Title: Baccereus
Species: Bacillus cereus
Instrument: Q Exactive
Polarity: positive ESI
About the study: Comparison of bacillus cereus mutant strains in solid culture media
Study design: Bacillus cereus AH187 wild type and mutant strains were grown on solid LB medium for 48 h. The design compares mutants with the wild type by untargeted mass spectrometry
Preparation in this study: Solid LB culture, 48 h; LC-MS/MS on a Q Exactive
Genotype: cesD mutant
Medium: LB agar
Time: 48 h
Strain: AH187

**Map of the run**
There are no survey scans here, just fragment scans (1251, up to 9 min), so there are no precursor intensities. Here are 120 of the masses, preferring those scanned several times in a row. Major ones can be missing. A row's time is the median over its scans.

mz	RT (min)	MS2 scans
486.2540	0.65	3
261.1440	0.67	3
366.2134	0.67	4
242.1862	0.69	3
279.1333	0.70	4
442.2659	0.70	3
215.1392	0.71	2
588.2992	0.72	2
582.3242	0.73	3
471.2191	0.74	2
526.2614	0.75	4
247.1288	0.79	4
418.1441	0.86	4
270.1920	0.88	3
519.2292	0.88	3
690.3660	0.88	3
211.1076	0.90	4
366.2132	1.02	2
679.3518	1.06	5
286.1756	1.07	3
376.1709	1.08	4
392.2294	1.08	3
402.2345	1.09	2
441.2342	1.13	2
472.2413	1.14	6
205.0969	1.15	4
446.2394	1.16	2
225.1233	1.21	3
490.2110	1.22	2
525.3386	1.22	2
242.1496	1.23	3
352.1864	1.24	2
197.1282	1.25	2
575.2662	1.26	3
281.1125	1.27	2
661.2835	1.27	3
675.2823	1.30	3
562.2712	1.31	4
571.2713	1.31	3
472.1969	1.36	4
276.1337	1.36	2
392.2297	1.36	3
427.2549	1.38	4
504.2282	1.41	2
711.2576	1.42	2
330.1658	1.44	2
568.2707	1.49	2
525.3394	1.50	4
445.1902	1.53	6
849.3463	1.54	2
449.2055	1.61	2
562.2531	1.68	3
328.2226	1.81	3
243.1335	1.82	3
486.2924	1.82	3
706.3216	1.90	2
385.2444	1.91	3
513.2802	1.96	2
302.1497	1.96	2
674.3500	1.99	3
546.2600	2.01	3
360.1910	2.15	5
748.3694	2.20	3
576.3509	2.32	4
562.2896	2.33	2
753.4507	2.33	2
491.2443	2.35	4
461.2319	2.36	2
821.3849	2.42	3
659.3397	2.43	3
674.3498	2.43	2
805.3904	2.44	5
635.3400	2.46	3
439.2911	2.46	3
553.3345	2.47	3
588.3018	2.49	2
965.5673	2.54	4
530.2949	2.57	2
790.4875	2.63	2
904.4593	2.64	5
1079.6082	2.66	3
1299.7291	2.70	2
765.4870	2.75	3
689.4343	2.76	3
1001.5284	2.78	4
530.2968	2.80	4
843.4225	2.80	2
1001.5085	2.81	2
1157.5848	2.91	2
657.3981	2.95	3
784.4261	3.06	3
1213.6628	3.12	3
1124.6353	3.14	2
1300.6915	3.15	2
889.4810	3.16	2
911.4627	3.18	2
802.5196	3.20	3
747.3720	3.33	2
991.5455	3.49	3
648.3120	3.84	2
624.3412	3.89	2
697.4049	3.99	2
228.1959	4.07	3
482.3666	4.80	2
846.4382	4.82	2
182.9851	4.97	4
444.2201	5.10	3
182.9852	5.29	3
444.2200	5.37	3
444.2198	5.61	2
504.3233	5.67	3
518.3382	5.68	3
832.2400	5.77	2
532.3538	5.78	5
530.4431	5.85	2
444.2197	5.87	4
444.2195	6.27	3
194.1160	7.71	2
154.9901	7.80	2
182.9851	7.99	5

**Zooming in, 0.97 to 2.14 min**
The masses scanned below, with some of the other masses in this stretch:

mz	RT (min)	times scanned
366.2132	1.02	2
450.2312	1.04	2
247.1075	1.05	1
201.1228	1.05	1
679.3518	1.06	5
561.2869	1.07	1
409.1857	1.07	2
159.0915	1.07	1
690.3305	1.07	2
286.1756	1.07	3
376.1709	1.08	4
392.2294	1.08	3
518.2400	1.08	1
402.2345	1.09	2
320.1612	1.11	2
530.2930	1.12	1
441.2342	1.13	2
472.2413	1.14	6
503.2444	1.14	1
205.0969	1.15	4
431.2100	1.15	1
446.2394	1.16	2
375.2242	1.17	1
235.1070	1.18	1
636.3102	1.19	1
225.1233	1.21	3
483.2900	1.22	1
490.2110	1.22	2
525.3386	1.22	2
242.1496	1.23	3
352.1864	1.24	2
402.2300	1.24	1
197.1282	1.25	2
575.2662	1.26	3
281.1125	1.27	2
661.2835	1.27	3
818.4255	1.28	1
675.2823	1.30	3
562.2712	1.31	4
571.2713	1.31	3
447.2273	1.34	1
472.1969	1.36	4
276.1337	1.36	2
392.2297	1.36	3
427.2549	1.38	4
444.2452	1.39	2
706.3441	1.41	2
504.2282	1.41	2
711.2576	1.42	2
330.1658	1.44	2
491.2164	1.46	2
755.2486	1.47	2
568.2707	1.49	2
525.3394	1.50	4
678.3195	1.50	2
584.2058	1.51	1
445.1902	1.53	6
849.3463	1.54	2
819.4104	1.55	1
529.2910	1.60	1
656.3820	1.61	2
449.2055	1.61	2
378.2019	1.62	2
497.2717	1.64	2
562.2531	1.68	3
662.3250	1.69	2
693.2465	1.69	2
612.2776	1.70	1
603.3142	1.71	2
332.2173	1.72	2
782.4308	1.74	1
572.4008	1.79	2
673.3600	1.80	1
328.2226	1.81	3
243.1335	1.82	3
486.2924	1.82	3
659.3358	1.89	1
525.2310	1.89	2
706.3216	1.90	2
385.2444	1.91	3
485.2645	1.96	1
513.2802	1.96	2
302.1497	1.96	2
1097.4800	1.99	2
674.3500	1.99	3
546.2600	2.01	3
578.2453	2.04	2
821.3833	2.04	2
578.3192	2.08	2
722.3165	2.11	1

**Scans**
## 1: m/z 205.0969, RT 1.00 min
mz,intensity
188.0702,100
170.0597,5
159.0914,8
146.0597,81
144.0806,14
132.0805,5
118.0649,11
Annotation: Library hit: Tryptophan; C11H12N2O2; [M+H]+; NC(Cc1c[nH]c2ccccc12)C(=O)O. Could also be O=C(O)CNCc1c[nH]c2ccccc12.
Peaks:
- 118.0649 C8H8N+ (loss of C3H5NO2)
- 132.0805 C9H10N+ (loss of C2H3NO2)
- 144.0806 C10H10N+ (loss of CH3NO2)
- 146.0597 C9H8NO+ (loss of C2H5NO)
- 159.0914 C10H11N2+ (loss of CH2O2)
- 170.0597 C11H8NO+ (loss of H2O + NH3)
- 188.0702 C11H10NO2+ (loss of NH3)

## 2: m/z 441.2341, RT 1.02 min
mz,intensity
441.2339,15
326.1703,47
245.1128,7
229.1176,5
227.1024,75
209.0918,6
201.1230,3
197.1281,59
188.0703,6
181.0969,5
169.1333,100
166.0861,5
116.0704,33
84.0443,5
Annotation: Likely formula C20H32N4O7 ([M+H]+, ion C20H33N4O7+).
Chance of each structure for C20H32N4O7 [M+H]+:
- CC(C)C(NC(=O)C1CCCN1)C(=O)NC(CCC(=O)O)C(=O)N1CCCC1C(=O)O (in silico), p=22%
- not listed, p=78%
Peaks:
- 84.0443 C4H6NO+
- 116.0704 C5H10NO2+
- 166.0861 C9H12NO2+
- 169.1333 C9H17N2O+
- 181.0969 C9H13N2O2+
- 188.0703 C11H10NO2+
- 197.1281 C10H17N2O2+
- 209.0918 C10H13N2O3+
- 227.1024 C10H15N2O4+
- 229.1176 C10H17N2O4+
- 245.1128 C10H17N2O5+
- 326.1703 C15H24N3O5+
- 441.2339 C20H33N4O7+ (precursor)

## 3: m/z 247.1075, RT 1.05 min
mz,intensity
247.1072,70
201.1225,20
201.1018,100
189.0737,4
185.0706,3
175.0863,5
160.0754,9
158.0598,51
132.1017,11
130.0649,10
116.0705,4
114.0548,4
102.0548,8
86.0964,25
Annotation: Likely formula C13H14N2O3 ([M+H]+, ion C13H15N2O3+). Class: Carboxylic acids and derivatives.
Chance of each structure for C13H14N2O3 [M+H]+:
- CC1NC(C(=O)O)CC12C(=O)Nc1ccccc12 (in silico), p=13%
- not listed, p=87%
Peaks:
- 102.0548 C4H8NO2+
- 114.0548 C5H8NO2+
- 116.0705 C5H10NO2+
- 130.0649 C9H8N+
- 158.0598 C10H8NO+ (loss of C3H7NO2)
- 160.0754 C10H10NO+ (loss of C3H5NO2)
- 175.0863 C10H11N2O+ (loss of C3H4O2)
- 201.1018 C12H13N2O+ (loss of CH2O2)
- 247.1072 C13H15N2O3+ (precursor)

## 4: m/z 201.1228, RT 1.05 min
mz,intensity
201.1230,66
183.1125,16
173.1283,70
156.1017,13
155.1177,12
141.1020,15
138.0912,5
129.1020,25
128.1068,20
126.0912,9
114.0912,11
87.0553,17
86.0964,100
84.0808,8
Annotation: Ion formula C9H17N2O3+; adduct and structure open. Possibly formed in the source.
Peaks:
- 84.0808 C5H10N+
- 86.0964 C5H12N+
- 87.0553 C3H7N2O+
- 114.0912 C6H12NO+ (loss of C3H5NO2)
- 126.0912 C7H12NO+ (loss of C2H5NO2)
- 128.1068 C7H14NO+ (loss of C2H3NO2)
- 129.1020 C6H13N2O+ (loss of C3H4O2)
- 138.0912 C8H12NO+ (loss of CH5NO2)
- 141.1020 C7H13N2O+ (loss of C2H4O2)
- 155.1177 C8H15N2O+ (loss of CH2O2)
- 156.1017 C8H14NO2+ (loss of CH3NO)
- 173.1283 C8H17N2O2+ (loss of CO)
- 183.1125 C9H15N2O2+ (loss of H2O)
- 201.1230 C9H17N2O3+ (precursor)

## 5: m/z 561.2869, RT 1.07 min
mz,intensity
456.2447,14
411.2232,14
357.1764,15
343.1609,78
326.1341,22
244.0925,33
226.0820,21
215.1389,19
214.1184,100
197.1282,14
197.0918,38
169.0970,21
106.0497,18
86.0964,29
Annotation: Likely formula C23H40N6O10 ([M+H]+, ion C23H41N6O10+). Class: Carboxylic acids and derivatives.
Chance of each structure for C23H40N6O10 [M+H]+:
- CCC(C)C(NC(=O)C(CCC(=O)O)NC(=O)C(CC(N)=O)NC(=O)C(N)C(C)C)C(=O)NC(CO)C(=O)O (in silico), p=15%
- not listed, p=85%
Peaks:
- 86.0964 C5H12N+
- 106.0497 C3H8NO3+
- 169.0970 C8H13N2O2+
- 197.0918 C9H13N2O3+
- 197.1282 C10H17N2O2+
- 214.1184 C9H16N3O3+
- 215.1389 C10H19N2O3+
- 226.0820 C9H12N3O4+
- 244.0925 C9H14N3O5+
- 326.1341 C14H20N3O6+
- 456.2447 C20H34N5O7+

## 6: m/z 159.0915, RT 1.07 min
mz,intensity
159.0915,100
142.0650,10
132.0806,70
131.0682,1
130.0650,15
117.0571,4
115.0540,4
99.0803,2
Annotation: Likely formula C10H10N2 ([M+H]+, ion C10H11N2+).
Chance of each structure for C10H10N2 [M+H]+:
- 1,2,3,4-tetrahydropyrrolo[2,3-b]indole, c1ccc2c3c([nH]c2c1)NCC3, p=15%
- not listed, p=85%
Peaks:
- 115.0540 C9H7+ (loss of CH4N2)
- 130.0650 C9H8N+ (loss of CH3N)
- 132.0806 C9H10N+ (loss of HCN)
- 142.0650 C10H8N+ (loss of NH3)
- 159.0915 C10H11N2+ (precursor)

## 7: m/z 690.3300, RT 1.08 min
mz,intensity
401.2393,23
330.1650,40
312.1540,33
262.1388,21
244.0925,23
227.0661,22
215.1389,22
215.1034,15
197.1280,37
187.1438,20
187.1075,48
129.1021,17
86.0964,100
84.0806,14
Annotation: Likely formula C28H47N7O13 ([M+H]+, ion C28H48N7O13+).
Peaks:
- 84.0806 C5H10N+
- 86.0964 C5H12N+
- 129.1021 C6H13N2O+
- 187.1075 C8H15N2O3+
- 187.1438 C9H19N2O2+
- 197.1280 C10H17N2O2+
- 215.1389 C10H19N2O3+
- 262.1388 C10H20N3O5+
- 312.1540 C14H22N3O5+

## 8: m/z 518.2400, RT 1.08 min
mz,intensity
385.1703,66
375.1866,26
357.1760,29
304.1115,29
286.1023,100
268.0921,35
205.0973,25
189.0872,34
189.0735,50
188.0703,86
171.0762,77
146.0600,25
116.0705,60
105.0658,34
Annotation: By mass alone: 171.0762 C7H11N2O3+, 116.0705 C5H10NO2+, 105.0658 C3H9N2O2+.

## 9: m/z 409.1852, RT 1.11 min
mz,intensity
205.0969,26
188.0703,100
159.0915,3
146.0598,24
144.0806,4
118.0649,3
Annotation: Elutes with scan 1, and the two masses fit one molecule, C11H12N2O2, as [M+H]+ there and [2M+H]+ here. So this ion is probably C22H25N4O4+.
Peaks:
- 146.0598 C9H8NO+
- 188.0703 C11H10NO2+
- 205.0969 C11H13N2O2+

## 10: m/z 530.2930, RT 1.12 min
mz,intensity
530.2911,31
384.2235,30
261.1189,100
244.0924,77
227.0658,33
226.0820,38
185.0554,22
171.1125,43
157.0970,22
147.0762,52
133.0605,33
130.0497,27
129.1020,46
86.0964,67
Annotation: Tentatively CCC(C)C(N)C(=O)NCC(=O)NC(C(=O)NC(CC(N)=O)C(=O)NC(CCC(N)=O)C(=O)O)C(C)C or a related isomer (C22H39N7O8, [M+H]+). Class: Polypeptides.
Chance of each structure for C22H39N7O8 [M+H]+:
- CCC(C)C(N)C(=O)NCC(=O)NC(C(=O)NC(CC(N)=O)C(=O)NC(CCC(N)=O)C(=O)O)C(C)C, p=11%
- CC(C)CC(N)C(=O)NCC(=O)NC(C(=O)NC(CC(N)=O)C(=O)NC(CCC(N)=O)C(=O)O)C(C)C (in silico), p=3%
- not listed, p=86%
Peaks:
- 86.0964 C5H12N+
- 129.1020 C6H13N2O+
- 130.0497 C5H8NO3+
- 133.0605 C4H9N2O3+
- 147.0762 C5H11N2O3+
- 157.0970 C7H13N2O2+
- 171.1125 C8H15N2O2+
- 185.0554 C7H9N2O4+
- 227.0658 C9H11N2O5+
- 261.1189 C9H17N4O5+
- 384.2235 C17H30N5O5+
- 530.2911 C22H40N7O8+ (precursor)

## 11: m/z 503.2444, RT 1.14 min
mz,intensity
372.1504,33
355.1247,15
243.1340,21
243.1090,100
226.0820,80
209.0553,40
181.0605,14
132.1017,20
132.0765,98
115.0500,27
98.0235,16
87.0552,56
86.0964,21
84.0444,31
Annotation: Likely formula C20H34N6O9 ([M+H]+, ion C20H35N6O9+). Class: Polypeptides.
Chance of each structure for C20H34N6O9 [M+H]+:
- CC(C)CC(NC(=O)C(CCC(=O)O)NC(=O)C(CCC(N)=O)NC(=O)C(N)CC(N)=O)C(=O)O (in silico), p=8%
- CCC(C)C(NC(=O)C(CCC(=O)O)NC(=O)C(CCC(N)=O)NC(=O)C(N)CC(N)=O)C(=O)O (in silico), p=3%
- not listed, p=89%
Peaks:
- 84.0444 C4H6NO+
- 86.0964 C5H12N+
- 87.0552 C3H7N2O+
- 98.0235 C4H4NO2+
- 115.0500 C4H7N2O2+
- 132.0765 C4H10N3O2+
- 132.1017 C6H14NO2+
- 181.0605 C8H9N2O3+
- 209.0553 C9H9N2O4+
- 226.0820 C9H12N3O4+
- 243.1090 C9H15N4O4+
- 355.1247 C14H19N4O7+
- 372.1504 C14H22N5O7+

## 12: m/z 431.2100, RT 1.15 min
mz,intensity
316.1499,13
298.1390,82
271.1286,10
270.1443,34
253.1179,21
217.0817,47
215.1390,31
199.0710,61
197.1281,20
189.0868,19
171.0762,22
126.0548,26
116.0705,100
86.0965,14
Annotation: By mass alone: 171.0762 C7H11N2O3+, 116.0705 C5H10NO2+, 86.0965 C5H12N+.

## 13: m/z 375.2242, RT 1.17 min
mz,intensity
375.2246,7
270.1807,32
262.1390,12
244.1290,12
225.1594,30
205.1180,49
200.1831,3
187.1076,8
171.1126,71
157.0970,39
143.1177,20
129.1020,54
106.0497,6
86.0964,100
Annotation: Likely formula C16H30N4O6 ([M+H]+, ion C16H31N4O6+).
Chance of each structure for C16H30N4O6 [M+H]+:
- CCC(C)C(N)C(=O)NCC(=O)NC(C(=O)NC(CO)C(=O)O)C(C)C (in silico), p=6%
- CC(C)CC(N)C(=O)NCC(=O)NC(C(=O)NC(CO)C(=O)O)C(C)C (in silico), p=5%
- not listed, p=89%
Peaks:
- 86.0964 C5H12N+
- 106.0497 C3H8NO3+
- 129.1020 C6H13N2O+
- 143.1177 C7H15N2O+
- 157.0970 C7H13N2O2+
- 171.1126 C8H15N2O2+
- 187.1076 C8H15N2O3+
- 205.1180 C8H17N2O4+
- 225.1594 C12H21N2O2+
- 244.1290 C10H18N3O4+
- 262.1390 C10H20N3O5+
- 270.1807 C13H24N3O3+
- 375.2246 C16H31N4O6+ (precursor)

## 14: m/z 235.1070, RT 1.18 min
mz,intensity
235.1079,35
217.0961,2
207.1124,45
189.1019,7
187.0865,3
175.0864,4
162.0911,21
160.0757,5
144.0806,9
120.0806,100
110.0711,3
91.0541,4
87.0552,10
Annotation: Ion formula C12H15N2O3+; adduct and structure open.
Peaks:
- 87.0552 C3H7N2O+
- 91.0541 C7H7+
- 120.0806 C8H10N+
- 144.0806 C10H10N+ (loss of C2H5NO3)
- 160.0757 C10H10NO+ (loss of C2H5NO2)
- 162.0911 C10H12NO+ (loss of C2H3NO2)
- 189.1019 C11H13N2O+ (loss of CH2O2)
- 207.1124 C11H15N2O2+ (loss of CO)
- 235.1079 C12H15N2O3+ (precursor)

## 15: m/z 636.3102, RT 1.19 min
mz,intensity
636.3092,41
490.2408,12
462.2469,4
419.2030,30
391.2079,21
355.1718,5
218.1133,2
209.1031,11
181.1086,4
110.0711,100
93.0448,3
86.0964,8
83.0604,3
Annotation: Likely formula C27H41N9O9 ([M+H]+, ion C27H42N9O9+).
Peaks:
- 86.0964 C5H12N+
- 110.0711 C5H8N3+
- 181.1086 C8H13N4O+
- 209.1031 C9H13N4O2+
- 636.3092 C27H42N9O9+ (precursor)

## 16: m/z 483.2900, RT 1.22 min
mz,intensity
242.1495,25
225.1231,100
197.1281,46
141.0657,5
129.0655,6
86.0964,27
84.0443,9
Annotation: Ion formula probably C22H39N6O6+.
Peaks:
- 84.0443 C4H6NO+
- 86.0964 C5H12N+
- 129.0655 C5H9N2O2+
- 141.0657 C6H9N2O2+
- 197.1281 C10H17N2O2+
- 225.1231 C11H17N2O3+
- 242.1495 C11H20N3O3+

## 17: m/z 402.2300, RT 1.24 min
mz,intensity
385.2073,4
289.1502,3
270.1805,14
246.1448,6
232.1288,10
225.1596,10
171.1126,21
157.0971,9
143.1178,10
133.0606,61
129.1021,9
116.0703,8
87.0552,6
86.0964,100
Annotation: By mass alone: 116.0703 C5H10NO2+, 87.0552 C3H7N2O+, 86.0964 C5H12N+. Often a marker: 86.0964 (leucine or isoleucine immonium); isomers are possible.

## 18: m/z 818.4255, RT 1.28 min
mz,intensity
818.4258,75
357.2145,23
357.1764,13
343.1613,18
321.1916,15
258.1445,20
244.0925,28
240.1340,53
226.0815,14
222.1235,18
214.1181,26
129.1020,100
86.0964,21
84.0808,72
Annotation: Likely formula C17H28N4O7 ([2M+NH4]+, ion C34H60N9O14+). Class: Carboxylic acids and derivatives. This ion alone may not settle the call.
Peaks:
- 84.0808 C5H10N+
- 86.0964 C5H12N+
- 129.1020 C6H13N2O+
- 214.1181 C9H16N3O3+
- 222.1235 C11H16N3O2+
- 226.0815 C9H12N3O4+
- 240.1340 C11H18N3O3+
- 818.4258 C34H60N9O14+ (precursor)

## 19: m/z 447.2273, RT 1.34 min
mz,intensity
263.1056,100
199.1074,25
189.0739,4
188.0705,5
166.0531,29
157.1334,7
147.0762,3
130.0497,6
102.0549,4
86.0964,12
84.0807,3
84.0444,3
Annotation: Likely formula C19H34N4O6S ([M+H]+, ion C19H35N4O6S+).
Peaks:
- 86.0964 C5H12N+
- 130.0497 C5H8NO3+
- 157.1334 C8H17N2O+
- 166.0531 C5H12NO3S+
- 188.0705 C11H10NO2+
- 189.0739 C12H13S+
- 199.1074 C9H15N2O3+
- 263.1056 C10H19N2O4S+

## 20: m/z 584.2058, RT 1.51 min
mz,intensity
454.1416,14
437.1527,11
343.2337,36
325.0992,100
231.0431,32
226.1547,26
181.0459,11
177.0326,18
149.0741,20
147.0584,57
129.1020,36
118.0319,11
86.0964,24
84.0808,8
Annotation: Likely formula C21H37N5O10S2 ([M+H]+, ion C21H38N5O10S2+).
Chance of each structure for C21H37N5O10S2 [M+H]+:
- CC(C)(CO)C(O)C(=O)NCCC(=O)NCCSSCC(NC(=O)CCC(N)C(=O)O)C(=O)NCC(=O)O (in silico), p=20%
- not listed, p=80%
Peaks:
- 84.0808 C5H10N+
- 86.0964 C5H12N+
- 118.0319 C4H8NOS+
- 129.1020 C6H13N2O+
- 147.0584 C5H11N2OS+
- 149.0741 C5H13N2OS+
- 226.1547 C11H20N3O2+
- 343.2337 C16H31N4O4+
- 454.1416 C15H28N5O7S2+

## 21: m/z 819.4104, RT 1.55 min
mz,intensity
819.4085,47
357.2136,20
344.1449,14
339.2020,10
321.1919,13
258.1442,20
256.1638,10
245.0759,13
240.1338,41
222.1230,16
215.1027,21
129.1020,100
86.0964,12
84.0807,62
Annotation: By mass alone: 86.0964 C5H12N+, 84.0807 C5H10N+. Often a marker: 84.0807 (lysine or pipecolate immonium); isomers are possible.

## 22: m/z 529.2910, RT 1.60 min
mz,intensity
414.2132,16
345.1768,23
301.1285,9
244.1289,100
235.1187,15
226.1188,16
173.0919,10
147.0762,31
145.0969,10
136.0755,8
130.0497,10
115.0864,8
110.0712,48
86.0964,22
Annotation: By mass alone: 173.0919 C7H13N2O3+, 147.0762 C5H11N2O3+, 145.0969 C6H13N2O2+, 130.0497 C5H8NO3+, 115.0864 C5H11N2O+, 86.0964 C5H12N+. Often a marker: 86.0964 (leucine or isoleucine immonium); isomers are possible.

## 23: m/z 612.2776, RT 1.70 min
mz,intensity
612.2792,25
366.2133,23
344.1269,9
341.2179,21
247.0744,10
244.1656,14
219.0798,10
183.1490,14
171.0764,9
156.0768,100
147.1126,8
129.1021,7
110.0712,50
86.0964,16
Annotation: By mass alone: 147.1126 C6H15N2O2+, 86.0964 C5H12N+. Often a marker: 86.0964 (leucine or isoleucine immonium); isomers are possible. Formula candidates: C28H42N3O12+ 0.14.

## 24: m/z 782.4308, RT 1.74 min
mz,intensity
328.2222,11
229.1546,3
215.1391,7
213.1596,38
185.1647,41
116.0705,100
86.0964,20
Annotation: By mass alone: 116.0705 C5H10NO2+, 86.0964 C5H12N+. Often a marker: 86.0964 (leucine or isoleucine immonium); isomers are possible.

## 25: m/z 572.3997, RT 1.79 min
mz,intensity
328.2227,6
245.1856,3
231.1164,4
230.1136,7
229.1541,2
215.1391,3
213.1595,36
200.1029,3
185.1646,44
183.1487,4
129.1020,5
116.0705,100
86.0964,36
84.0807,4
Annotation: By mass alone: 116.0705 C5H10NO2+, 86.0964 C5H12N+. Often a marker: 86.0964 (leucine or isoleucine immonium); isomers are possible.

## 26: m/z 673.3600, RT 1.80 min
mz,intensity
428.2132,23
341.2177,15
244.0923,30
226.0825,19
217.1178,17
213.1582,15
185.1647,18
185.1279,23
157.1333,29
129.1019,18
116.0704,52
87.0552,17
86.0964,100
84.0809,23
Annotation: By mass alone: 116.0704 C5H10NO2+, 87.0552 C3H7N2O+, 86.0964 C5H12N+, 84.0809 C5H10N+. Often a marker: 86.0964 (leucine or isoleucine immonium), 84.0809 (lysine or pipecolate immonium); isomers are possible.

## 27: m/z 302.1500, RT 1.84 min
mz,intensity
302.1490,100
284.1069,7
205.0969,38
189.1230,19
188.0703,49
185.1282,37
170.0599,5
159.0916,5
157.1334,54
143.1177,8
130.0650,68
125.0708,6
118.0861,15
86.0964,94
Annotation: Ion formula C16H20N3O3+; adduct and structure open.
Peaks:
- 86.0964 C5H12N+
- 118.0861 C5H12NO2+
- 125.0708 C6H9N2O+
- 130.0650 C9H8N+
- 143.1177 C7H15N2O+
- 159.0916 C10H11N2+
- 170.0599 C11H8NO+
- 188.0703 C11H10NO2+
- 205.0969 C11H13N2O2+ (loss of C5H7NO)
- 302.1490 C16H20N3O3+ (precursor)

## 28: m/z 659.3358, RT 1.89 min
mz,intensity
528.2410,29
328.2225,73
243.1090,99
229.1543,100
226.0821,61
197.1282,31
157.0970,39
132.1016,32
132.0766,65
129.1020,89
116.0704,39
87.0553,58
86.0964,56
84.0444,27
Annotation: By mass alone: 116.0704 C5H10NO2+, 87.0553 C3H7N2O+, 86.0964 C5H12N+, 84.0444 C4H6NO+. Often a marker: 84.0444 (glutamate or glutamine fragment); isomers are possible.

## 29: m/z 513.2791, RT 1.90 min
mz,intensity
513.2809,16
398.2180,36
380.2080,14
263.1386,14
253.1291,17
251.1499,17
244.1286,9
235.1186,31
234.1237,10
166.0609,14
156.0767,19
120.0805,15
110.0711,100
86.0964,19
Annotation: Likely formula C26H36N6O5 ([M+H]+, ion C26H37N6O5+). This scan alone may not settle the call.
Chance of each structure for C26H36N6O5 [M+H]+:
- Angiotensin I/II (5-8), CCC(C)C(N)C(=O)NC(Cc1cnc[nH]1)C(=O)N1CCCC1C(=O)NC(Cc1ccccc1)C(=O)O, p=25%
- CC(C)CC(N)C(=O)NC(Cc1cnc[nH]1)C(=O)N1CCCC1C(=O)NC(Cc1ccccc1)C(=O)O (in silico), p=8%
- not listed, p=67%
Peaks:
- 86.0964 C5H12N+
- 110.0711 C5H8N3+
- 120.0805 C8H10N+
- 156.0767 C6H10N3O2+
- 166.0609 C7H8N3O2+
- 234.1237 C12H16N3O2+
- 235.1186 C11H15N4O2+
- 244.1286 C10H18N3O4+
- 251.1499 C12H19N4O2+
- 253.1291 C11H17N4O3+
- 263.1386 C14H19N2O3+
- 380.2080 C21H26N5O2+
- 398.2180 C21H28N5O3+
- 513.2809 C26H37N6O5+ (precursor)

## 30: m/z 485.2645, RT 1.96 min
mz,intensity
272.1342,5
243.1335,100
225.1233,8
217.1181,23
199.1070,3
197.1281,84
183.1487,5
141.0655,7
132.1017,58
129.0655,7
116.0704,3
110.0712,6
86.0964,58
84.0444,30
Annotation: Possibly a dimer of the ion at 243.1335. By mass alone: 141.0655 C6H9N2O2+, 129.0655 C5H9N2O2+, 86.0964 C5H12N+, 84.0444 C4H6NO+. Often a marker: 86.0964 (leucine or isoleucine immonium), 84.0444 (glutamate or glutamine fragment); isomers are possible. Formula candidates: C27H37N2O6+ 0.33.

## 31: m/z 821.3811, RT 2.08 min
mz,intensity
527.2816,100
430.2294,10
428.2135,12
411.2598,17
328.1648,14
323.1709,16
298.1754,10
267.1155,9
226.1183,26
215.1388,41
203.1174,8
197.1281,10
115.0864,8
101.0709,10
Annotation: By mass alone: 115.0864 C5H11N2O+, 101.0709 C4H9N2O+.

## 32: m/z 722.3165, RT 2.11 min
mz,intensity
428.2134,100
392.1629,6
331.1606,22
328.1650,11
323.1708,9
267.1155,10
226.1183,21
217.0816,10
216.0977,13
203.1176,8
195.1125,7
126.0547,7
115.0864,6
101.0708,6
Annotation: Ion formula probably C32H48N7O10S+.
Chance of each structure for C32H47N7O10S [M+H]+:
- CS(=O)CCC(N)C(=O)NC(Cc1ccccc1)C(=O)N1CCCC1C(=O)N1CCCC1C(=O)NC(CCC(N)=O)C(=O)NC(CO)C(=O)O (in silico), p=10%
- not listed, p=90%
Peaks:
- 101.0708 C4H9N2O+
- 115.0864 C5H11N2O+
- 126.0547 C6H8NO2+
- 195.1125 C10H15N2O2+
- 203.1176 C12H15N2O+
- 217.0816 C8H13N2O5+
- 226.1183 C10H16N3O3+

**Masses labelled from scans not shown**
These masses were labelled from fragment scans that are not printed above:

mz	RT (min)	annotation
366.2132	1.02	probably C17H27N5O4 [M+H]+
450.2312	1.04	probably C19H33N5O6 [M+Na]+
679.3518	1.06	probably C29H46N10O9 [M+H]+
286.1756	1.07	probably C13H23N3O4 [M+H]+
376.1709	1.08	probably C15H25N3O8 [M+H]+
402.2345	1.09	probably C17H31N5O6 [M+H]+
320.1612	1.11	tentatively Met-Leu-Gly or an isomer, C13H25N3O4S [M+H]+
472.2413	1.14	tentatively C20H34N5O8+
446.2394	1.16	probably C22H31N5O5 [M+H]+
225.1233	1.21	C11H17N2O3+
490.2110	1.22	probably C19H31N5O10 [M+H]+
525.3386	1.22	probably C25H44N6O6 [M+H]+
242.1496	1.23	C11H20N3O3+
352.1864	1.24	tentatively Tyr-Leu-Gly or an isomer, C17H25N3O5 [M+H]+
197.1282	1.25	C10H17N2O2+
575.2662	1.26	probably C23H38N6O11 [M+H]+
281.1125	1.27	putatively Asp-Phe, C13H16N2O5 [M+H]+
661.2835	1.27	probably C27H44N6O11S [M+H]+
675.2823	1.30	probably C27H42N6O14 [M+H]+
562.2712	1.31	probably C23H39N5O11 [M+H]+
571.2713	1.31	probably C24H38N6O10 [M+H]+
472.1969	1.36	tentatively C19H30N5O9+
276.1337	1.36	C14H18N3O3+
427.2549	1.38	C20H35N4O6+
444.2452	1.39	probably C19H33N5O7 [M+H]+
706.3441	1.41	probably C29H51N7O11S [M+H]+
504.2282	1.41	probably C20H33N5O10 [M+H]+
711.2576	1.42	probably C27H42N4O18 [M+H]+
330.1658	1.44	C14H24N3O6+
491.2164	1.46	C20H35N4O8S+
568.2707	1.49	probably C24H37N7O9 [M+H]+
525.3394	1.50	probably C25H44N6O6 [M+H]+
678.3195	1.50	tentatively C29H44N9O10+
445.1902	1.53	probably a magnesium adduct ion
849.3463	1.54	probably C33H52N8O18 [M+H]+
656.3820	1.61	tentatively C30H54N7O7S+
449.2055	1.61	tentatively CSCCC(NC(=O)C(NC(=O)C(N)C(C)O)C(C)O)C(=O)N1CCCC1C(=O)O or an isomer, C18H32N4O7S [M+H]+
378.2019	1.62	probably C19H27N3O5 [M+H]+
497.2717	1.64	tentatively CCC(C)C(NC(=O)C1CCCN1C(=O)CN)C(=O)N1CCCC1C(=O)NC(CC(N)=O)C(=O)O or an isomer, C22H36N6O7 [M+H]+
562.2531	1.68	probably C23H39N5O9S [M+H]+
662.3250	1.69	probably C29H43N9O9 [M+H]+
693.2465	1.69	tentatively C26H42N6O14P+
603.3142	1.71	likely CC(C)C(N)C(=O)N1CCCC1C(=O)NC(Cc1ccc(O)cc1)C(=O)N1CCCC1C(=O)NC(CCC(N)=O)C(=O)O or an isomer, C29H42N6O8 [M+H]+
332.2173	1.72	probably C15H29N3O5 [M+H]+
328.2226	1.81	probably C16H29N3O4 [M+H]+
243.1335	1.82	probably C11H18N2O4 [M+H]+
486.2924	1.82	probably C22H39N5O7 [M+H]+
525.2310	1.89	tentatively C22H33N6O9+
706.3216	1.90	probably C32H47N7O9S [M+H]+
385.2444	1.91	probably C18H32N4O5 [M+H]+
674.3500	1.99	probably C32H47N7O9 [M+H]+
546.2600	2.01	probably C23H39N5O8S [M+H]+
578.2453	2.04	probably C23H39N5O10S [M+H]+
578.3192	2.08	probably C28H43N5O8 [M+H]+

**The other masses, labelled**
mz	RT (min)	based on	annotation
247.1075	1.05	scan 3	probably C13H14N2O3 [M+H]+
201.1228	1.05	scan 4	C9H17N2O3+
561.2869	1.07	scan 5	probably C23H40N6O10 [M+H]+
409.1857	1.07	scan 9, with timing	probably [2M+H]+ of the molecule that gives 205.0969 (putatively Tryptophan or an isomer)
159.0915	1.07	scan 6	probably C10H10N2 [M+H]+
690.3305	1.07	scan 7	probably C28H47N7O13 [M+H]+
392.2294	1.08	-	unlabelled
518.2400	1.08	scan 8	unlabelled
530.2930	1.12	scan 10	tentatively CCC(C)C(N)C(=O)NCC(=O)NC(C(=O)NC(CC(N)=O)C(=O)NC(CCC(N)=O)C(=O)O)C(C)C or an isomer, C22H39N7O8 [M+H]+
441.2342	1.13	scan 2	probably C20H32N4O7 [M+H]+
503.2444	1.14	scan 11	probably C20H34N6O9 [M+H]+
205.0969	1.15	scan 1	putatively Tryptophan or an isomer, C11H12N2O2 [M+H]+
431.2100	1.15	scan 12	unlabelled
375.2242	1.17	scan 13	probably C16H30N4O6 [M+H]+
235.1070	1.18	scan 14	C12H15N2O3+
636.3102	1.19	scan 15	probably C27H41N9O9 [M+H]+
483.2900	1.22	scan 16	tentatively C22H39N6O6+
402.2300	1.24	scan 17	unlabelled
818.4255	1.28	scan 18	probably C17H28N4O7 [2M+NH4]+
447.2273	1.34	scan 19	probably C19H34N4O6S [M+H]+
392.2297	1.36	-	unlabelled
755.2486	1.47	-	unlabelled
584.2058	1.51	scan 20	probably C21H37N5O10S2 [M+H]+
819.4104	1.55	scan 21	unlabelled
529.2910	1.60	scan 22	unlabelled
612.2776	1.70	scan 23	unlabelled
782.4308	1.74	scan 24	unlabelled
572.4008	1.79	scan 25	unlabelled
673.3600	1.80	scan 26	unlabelled
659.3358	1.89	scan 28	unlabelled
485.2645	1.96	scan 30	unlabelled
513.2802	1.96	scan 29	probably C26H36N6O5 [M+H]+
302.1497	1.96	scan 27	C16H20N3O3+
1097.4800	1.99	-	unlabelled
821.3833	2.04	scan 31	unlabelled
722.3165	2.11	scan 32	tentatively C32H48N7O10S+

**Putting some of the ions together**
- At 1.15 min, 2 masses probably come from one molecule, putatively Tryptophan or an isomer (C11H12N2O2): 205.0969 [M+H]+ and 409.1857 [2M+H]+.